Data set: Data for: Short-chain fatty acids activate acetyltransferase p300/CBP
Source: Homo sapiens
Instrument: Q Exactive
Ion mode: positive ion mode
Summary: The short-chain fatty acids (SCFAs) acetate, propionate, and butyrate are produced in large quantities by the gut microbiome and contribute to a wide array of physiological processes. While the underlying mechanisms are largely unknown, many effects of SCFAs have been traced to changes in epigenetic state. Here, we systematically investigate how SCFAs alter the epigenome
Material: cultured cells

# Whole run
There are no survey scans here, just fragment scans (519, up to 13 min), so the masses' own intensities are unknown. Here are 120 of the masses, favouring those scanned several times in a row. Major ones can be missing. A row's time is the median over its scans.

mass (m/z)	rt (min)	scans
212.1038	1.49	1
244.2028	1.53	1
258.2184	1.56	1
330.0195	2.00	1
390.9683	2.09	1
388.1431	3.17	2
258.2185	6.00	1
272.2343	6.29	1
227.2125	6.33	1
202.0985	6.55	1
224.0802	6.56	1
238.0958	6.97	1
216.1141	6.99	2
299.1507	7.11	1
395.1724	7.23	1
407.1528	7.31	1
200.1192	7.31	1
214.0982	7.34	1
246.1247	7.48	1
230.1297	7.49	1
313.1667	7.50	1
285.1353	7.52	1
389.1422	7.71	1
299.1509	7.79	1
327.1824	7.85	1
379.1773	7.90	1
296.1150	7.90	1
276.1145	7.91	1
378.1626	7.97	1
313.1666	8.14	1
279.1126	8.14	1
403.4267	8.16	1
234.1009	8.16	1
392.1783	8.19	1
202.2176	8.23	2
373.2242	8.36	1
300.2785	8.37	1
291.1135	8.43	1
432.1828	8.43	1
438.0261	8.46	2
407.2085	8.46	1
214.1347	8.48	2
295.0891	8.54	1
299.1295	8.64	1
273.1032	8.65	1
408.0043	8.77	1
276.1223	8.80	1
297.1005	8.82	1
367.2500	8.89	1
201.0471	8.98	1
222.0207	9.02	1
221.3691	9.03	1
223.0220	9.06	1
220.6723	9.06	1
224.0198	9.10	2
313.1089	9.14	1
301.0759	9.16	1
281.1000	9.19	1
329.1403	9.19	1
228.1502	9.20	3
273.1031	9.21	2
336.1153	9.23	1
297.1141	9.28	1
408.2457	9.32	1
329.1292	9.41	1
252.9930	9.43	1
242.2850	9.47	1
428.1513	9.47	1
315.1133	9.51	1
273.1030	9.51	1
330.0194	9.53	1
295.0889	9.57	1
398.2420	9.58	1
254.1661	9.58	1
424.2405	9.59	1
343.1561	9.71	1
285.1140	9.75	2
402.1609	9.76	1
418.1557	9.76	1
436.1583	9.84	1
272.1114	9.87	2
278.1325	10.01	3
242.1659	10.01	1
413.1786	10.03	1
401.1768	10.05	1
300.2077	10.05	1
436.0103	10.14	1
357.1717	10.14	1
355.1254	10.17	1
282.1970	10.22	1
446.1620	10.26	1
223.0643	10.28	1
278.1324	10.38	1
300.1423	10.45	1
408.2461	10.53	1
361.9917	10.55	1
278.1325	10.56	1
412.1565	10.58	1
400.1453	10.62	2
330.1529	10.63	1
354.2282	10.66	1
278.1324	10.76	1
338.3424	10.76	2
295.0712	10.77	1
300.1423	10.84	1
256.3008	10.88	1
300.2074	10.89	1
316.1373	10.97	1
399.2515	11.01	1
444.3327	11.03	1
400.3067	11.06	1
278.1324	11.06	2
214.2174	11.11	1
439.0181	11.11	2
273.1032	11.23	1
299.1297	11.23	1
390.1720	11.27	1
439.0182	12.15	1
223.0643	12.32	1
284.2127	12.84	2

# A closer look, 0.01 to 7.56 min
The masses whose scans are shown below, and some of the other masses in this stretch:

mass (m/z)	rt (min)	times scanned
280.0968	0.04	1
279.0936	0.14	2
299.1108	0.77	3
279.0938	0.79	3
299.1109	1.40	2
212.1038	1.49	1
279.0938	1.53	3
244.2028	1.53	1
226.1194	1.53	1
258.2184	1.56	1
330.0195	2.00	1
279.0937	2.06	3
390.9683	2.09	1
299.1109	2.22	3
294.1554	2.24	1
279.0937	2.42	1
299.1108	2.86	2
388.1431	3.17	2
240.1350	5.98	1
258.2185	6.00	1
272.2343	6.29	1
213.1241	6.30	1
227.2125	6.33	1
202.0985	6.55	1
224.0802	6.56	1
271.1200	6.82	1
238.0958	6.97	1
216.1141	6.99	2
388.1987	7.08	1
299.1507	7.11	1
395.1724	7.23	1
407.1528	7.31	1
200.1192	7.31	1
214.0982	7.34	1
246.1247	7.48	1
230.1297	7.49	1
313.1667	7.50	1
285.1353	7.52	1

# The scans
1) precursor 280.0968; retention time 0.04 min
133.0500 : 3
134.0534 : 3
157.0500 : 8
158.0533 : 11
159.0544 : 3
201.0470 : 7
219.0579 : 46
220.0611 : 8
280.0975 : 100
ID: Ion formula probably C18H16OP+. The selected precursor is its M+1 isotope peak.

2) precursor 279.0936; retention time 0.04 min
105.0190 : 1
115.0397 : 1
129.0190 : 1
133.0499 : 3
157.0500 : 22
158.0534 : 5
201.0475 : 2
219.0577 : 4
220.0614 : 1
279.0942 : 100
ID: Ion formula probably C18H16OP+.

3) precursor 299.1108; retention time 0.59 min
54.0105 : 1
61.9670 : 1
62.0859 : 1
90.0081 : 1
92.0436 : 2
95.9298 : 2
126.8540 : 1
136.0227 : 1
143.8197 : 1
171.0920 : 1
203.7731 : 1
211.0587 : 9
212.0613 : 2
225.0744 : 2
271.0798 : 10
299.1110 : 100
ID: [M+Na]+ of C12H20O7, probably Triethyl citrate, CCOC(=O)CC(O)(CC(=O)OCC)C(=O)OCC. Estimated probability 0.84. Class: Carboxylic acids and derivatives. This scan alone may not settle the call.
Peaks:
  211.0587: C8H12NaO5+
  225.0744: C9H14NaO5+
  271.0798: C10H16NaO7+
  299.1110: C12H20NaO7+ precursor
Chance of each structure for C12H20O7 [M+Na]+:
  Triethyl citrate, CCOC(=O)CC(O)(CC(=O)OCC)C(=O)OCC: 0.84
  other: 0.16

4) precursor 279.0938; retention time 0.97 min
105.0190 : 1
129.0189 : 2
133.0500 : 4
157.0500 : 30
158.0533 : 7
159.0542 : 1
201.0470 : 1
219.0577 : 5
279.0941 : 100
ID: Ion formula probably C18H16OP+.

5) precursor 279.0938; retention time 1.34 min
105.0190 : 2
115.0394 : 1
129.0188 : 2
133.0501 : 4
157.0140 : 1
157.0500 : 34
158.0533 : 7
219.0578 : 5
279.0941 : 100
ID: Ion formula probably C18H16OP+.

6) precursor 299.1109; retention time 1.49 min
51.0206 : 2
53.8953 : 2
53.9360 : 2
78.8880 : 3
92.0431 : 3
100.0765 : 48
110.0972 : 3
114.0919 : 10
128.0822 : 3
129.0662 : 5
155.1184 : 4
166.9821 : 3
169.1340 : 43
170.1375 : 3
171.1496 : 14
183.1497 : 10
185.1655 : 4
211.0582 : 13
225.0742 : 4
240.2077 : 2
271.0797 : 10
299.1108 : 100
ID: Ion formula C12H20NaO7+; adduct and structure open. This scan alone may not settle the call.

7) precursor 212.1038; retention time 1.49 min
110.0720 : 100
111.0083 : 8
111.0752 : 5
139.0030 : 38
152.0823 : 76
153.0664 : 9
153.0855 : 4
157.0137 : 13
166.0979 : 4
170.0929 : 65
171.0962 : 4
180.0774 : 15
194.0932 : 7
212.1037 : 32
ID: [M+H]+ of C9H13N3O3, probably methyl (2S)-2-acetamido-3-(1H-imidazol-5-yl)propanoate, COC(=O)C(Cc1cnc[nH]1)NC(C)=O. Estimated probability 0.74. Class: Carboxylic acids and derivatives.
Peaks:
  110.0720: C5H8N3+ histidine immonium
  111.0083: C5H3O3+
  152.0823: C7H10N3O+ from *C(Cc1cnc[nH]1)NC(C)=O
  153.0664: C7H9N2O2+ from *C(Cc1cnc[nH]1)C(=O)OC
  170.0929: C7H12N3O2+
  180.0774: C8H10N3O2+
  194.0932: C9H12N3O2+
  212.1037: C9H14N3O3+ precursor
Chance of each structure for C9H13N3O3 [M+H]+:
  methyl (2S)-2-acetamido-3-(1H-imidazol-5-yl)propanoate, COC(=O)C(Cc1cnc[nH]1)NC(C)=O: 0.74
  other: 0.26

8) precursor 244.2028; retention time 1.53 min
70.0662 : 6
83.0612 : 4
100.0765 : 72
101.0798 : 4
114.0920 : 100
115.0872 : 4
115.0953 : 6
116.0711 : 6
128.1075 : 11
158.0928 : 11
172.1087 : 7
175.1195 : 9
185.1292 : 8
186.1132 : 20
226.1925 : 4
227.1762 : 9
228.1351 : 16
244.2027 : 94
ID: Ion formula C12H26N3O2+; adduct and structure open. Estimated probability 0.97.
Peaks:
  70.0662: C4H8N+
  100.0765: C5H10NO+
  114.0920: C6H12NO+
  115.0872: C5H11N2O+
  116.0711: C5H10NO2+
  128.1075: C7H14NO+
  158.0928: C6H12N3O2+
  172.1087: C7H14N3O2+
  185.1292: C9H17N2O2+
  227.1762: C12H23N2O2+
  244.2027: C12H26N3O2+ precursor

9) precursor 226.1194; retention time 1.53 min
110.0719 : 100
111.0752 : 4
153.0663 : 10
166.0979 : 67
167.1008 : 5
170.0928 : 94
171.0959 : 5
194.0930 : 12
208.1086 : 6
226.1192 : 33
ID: [M+H]+ of C10H15N3O3; best candidate, uncertain: methyl 3-(1H-imidazol-5-yl)-2-(propanoylamino)propanoate, CCC(=O)NC(Cc1cnc[nH]1)C(=O)OC. Estimated probability 0.50. Class: Carboxylic acids and derivatives.
Peaks:
  110.0719: C5H8N3+
  153.0663: C7H9N2O2+
  166.0979: C8H12N3O+
  170.0928: C7H12N3O2+
  194.0930: C9H12N3O2+
  208.1086: C10H14N3O2+
  226.1192: C10H16N3O3+ precursor
Chance of each structure for C10H15N3O3 [M+H]+:
  methyl 3-(1H-imidazol-5-yl)-2-(propanoylamino)propanoate, CCC(=O)NC(Cc1cnc[nH]1)C(=O)OC: 0.50
  His-C4:0, CCCC(=O)NC(Cc1ncc[nH]1)C(=O)O: 0.03
  other: 0.47

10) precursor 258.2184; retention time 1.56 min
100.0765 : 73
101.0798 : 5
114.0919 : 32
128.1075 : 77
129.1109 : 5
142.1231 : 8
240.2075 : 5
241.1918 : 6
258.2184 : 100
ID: Likely formula C13H27N3O2 ([M+H]+, ion C13H28N3O2+). Estimated probability 0.85.
Peaks:
  100.0765: C5H10NO+
  114.0919: C6H12NO+
  128.1075: C7H14NO+
  142.1231: C8H16NO+
  240.2075: C13H26N3O+
  241.1918: C13H25N2O2+
  258.2184: C13H28N3O2+ precursor
Chance of each structure for C13H27N3O2 [M+H]+:
  CCCC(=O)NCCCCNCCCNC(C)=O (in silico): 0.12
  CCCC(=O)NCCCNCCCCNC(C)=O (in silico): 0.07
  other: 0.81

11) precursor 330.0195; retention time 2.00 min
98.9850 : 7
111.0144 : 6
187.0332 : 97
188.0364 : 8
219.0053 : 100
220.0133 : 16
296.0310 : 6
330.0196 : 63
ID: Ion formula probably C15H12N3S3+. Estimated probability 0.66.
Peaks:
  187.0332: C10H7N2S+
  219.0053: C10H7N2S2+
  220.0133: C10H8N2S2+•
  330.0196: C15H12N3S3+ precursor

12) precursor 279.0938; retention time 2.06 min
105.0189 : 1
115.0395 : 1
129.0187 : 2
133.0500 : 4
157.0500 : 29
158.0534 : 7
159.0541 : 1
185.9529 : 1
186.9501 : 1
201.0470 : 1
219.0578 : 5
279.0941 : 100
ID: Ion formula probably C18H16OP+.

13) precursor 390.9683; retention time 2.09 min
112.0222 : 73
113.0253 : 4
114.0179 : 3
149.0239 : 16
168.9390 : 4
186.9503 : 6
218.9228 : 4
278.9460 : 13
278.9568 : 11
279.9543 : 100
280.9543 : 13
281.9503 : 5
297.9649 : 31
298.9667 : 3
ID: Reads as inorganic or metal-containing ion. Estimated probability 0.80.

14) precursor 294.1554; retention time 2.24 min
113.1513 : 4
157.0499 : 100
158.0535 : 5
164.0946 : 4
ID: [M+NH4]+ of C12H20O7; a weak lead is Triethyl citrate, CCOC(=O)CC(O)(CC(=O)OCC)C(=O)OCC or something close to it. Estimated probability 0.52.
Peaks:
  157.0499: C7H9O4+
Chance of each structure for C12H20O7 [M+NH4]+:
  Triethyl citrate, CCOC(=O)CC(O)(CC(=O)OCC)C(=O)OCC: 0.48
  other: 0.52

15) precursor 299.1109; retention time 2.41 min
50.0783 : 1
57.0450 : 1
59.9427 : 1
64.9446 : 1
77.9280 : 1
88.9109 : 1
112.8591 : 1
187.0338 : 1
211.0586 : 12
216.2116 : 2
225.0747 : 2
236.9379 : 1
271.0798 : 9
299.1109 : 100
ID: [M+Na]+ of C12H20O7; probably Triethyl citrate, CCOC(=O)CC(O)(CC(=O)OCC)C(=O)OCC or a near isomer. Estimated probability 0.75. Class: Carboxylic acids and derivatives. This scan alone may not settle the call.
Peaks:
  211.0586: C8H12NaO5+
  225.0747: C9H14NaO5+
  271.0798: C10H16NaO7+
  299.1109: C12H20NaO7+ precursor
Chance of each structure for C12H20O7 [M+Na]+:
  Triethyl citrate, CCOC(=O)CC(O)(CC(=O)OCC)C(=O)OCC: 0.38
  other: 0.62

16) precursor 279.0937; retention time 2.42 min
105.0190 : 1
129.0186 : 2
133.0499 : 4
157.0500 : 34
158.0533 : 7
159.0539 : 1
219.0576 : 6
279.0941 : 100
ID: Ion formula probably C18H16OP+.

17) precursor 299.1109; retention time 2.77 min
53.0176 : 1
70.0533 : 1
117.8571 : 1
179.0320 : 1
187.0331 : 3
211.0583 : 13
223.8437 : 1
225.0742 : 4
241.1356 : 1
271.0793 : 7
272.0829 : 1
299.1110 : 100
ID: [M+Na]+ of C12H20O7, probably Triethyl citrate, CCOC(=O)CC(O)(CC(=O)OCC)C(=O)OCC. Estimated probability 0.90. Class: Carboxylic acids and derivatives.
Peaks:
  179.0320: C7H8NaO4+
  211.0583: C8H12NaO5+
  225.0742: C9H14NaO5+
  271.0793: C10H16NaO7+
  299.1110: C12H20NaO7+ precursor
Chance of each structure for C12H20O7 [M+Na]+:
  Triethyl citrate, CCOC(=O)CC(O)(CC(=O)OCC)C(=O)OCC: 0.90
  other: 0.10

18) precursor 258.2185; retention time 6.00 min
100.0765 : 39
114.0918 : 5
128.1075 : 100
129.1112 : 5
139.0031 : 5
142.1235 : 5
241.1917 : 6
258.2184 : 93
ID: Likely formula C13H27N3O2 ([M+H]+, ion C13H28N3O2+). Estimated probability 0.85.
Peaks:
  100.0765: C5H10NO+
  114.0918: C6H12NO+
  128.1075: C7H14NO+
  142.1235: C8H16NO+
  241.1917: C13H25N2O2+
  258.2184: C13H28N3O2+ precursor
Chance of each structure for C13H27N3O2 [M+H]+:
  CCCC(=O)NCCCCNCCCNC(C)=O (in silico): 0.12
  CCCC(=O)NCCCNCCCCNC(C)=O (in silico): 0.07
  other: 0.81

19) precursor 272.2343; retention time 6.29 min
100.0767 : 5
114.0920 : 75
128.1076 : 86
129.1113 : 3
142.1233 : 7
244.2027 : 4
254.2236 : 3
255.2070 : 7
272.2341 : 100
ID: Ion formula C14H30N3O2+; adduct and structure open. Estimated probability 0.98.
Peaks:
  100.0767: C5H10NO+
  114.0920: C6H12NO+
  128.1076: C7H14NO+
  142.1233: C8H16NO+
  244.2027: C12H26N3O2+
  255.2070: C14H27N2O2+
  272.2341: C14H30N3O2+ precursor

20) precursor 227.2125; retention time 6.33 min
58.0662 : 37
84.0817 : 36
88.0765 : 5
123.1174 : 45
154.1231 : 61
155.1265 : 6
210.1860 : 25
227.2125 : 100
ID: Likely formula C13H26N2O ([M+H]+, ion C13H27N2O+). Estimated probability 0.99.
Peaks:
  58.0662: C3H8N+
  84.0817: C5H10N+
  88.0765: C4H10NO+
  123.1174: C9H15+
  154.1231: C9H16NO+
  210.1860: C13H24NO+
  227.2125: C13H27N2O+ precursor
Chance of each structure for C13H26N2O [M+H]+:
  2-methyl-N-(2,2,6,6-tetramethylpiperidin-4-yl)propanamide, CC(C)C(=O)NC1CC(C)(C)NC(C)(C)C1: 0.25
  N-(2,2,6,6-tetramethylpiperidin-4-yl)butanamide, CCCC(=O)NC1CC(C)(C)NC(C)(C)C1: 0.20
  other: 0.55

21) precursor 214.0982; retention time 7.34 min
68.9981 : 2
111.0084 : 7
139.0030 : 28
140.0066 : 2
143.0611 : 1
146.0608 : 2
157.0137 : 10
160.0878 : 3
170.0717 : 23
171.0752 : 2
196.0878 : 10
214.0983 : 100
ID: Losses from the precursor: H2O to 196.0878. Fragments with one fitting formula: 170.0717 C10H8N3+, 160.0878 C9H10N3+.

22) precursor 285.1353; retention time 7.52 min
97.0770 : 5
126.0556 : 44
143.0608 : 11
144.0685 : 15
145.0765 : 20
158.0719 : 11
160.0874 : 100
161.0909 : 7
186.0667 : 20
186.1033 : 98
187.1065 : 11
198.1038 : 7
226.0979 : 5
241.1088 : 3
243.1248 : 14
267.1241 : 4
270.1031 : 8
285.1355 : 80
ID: C15H17N4O2+ fits the precursor's mass; [M+H]+ of C15H16N4O2. Structure not assigned.
Peaks:
  97.0770: C5H9N2+
  126.0556: C6H8NO2+
  143.0608: C9H7N2+
  144.0685: C9H8N2+•
  145.0765: C9H9N2+
  158.0719: C9H8N3+
  160.0874: C9H10N3+
  186.0667: C10H8N3O+
  186.1033: C11H12N3+
  198.1038: C12H12N3+
  226.0979: C13H12N3O+
  243.1248: C13H15N4O+
  285.1355: C15H17N4O2+ precursor

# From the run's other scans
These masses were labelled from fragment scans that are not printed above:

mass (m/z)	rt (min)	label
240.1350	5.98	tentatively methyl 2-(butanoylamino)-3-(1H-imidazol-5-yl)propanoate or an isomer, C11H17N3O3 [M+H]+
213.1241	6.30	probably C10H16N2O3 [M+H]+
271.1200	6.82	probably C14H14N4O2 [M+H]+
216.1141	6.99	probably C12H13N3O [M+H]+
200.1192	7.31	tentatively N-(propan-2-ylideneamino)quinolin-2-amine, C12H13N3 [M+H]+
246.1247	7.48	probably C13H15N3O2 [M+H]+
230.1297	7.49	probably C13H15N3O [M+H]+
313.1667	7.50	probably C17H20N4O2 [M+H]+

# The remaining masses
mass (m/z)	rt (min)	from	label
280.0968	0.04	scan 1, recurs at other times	perhaps an isotope peak of C18H16OP+ (perhaps background, or a peak's tail)
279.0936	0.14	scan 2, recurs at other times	tentatively C18H16OP+ (perhaps background, or a peak's tail)
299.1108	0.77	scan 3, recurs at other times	likely Triethyl citrate, C12H20O7 [M+Na]+, usually a lab contaminant (perhaps background, or a peak's tail)
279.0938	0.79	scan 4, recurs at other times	tentatively C18H16OP+ (perhaps background, or a peak's tail)
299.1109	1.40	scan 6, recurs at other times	probably C12H20NaO7+ (perhaps background, or a peak's tail)
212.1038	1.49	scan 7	likely methyl (2S)-2-acetamido-3-(1H-imidazol-5-yl)propanoate, C9H13N3O3 [M+H]+
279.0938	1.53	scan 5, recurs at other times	tentatively C18H16OP+ (perhaps background, or a peak's tail)
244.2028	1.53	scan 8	C12H26N3O2+
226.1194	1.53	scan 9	tentatively methyl 3-(1H-imidazol-5-yl)-2-(propanoylamino)propanoate, C10H15N3O3 [M+H]+
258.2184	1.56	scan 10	probably C13H27N3O2 [M+H]+
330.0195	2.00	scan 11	tentatively C15H12N3S3+
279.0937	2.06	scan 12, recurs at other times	tentatively C18H16OP+ (perhaps background, or a peak's tail)
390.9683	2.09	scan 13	probably an inorganic or metal-containing ion
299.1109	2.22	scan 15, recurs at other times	likely Triethyl citrate or an isomer, C12H20O7 [M+Na]+, usually a lab contaminant (perhaps background, or a peak's tail)
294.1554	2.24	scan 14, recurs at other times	tentatively Triethyl citrate or an isomer, C12H20O7 [M+NH4]+, usually a lab contaminant (perhaps background, or a peak's tail)
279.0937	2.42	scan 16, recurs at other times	tentatively C18H16OP+ (perhaps background, or a peak's tail)
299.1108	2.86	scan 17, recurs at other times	likely Triethyl citrate, C12H20O7 [M+Na]+, usually a lab contaminant (perhaps background, or a peak's tail)
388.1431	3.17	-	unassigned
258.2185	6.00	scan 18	probably C13H27N3O2 [M+H]+
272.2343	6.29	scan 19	C14H30N3O2+
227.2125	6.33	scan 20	probably C13H26N2O [M+H]+
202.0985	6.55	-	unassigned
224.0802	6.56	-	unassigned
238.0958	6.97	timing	probably [M+Na]+ of the molecule that gives 216.1141 (C12H13N3O)
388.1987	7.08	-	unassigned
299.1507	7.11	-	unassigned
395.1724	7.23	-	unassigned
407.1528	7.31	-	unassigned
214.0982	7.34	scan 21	unassigned
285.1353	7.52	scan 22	probably C15H16N4O2 [M+H]+

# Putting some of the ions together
- At 6.99 min, 2 masses probably come from one molecule, C12H13N3O: 216.1141 [M+H]+ and 238.0958 [M+Na]+.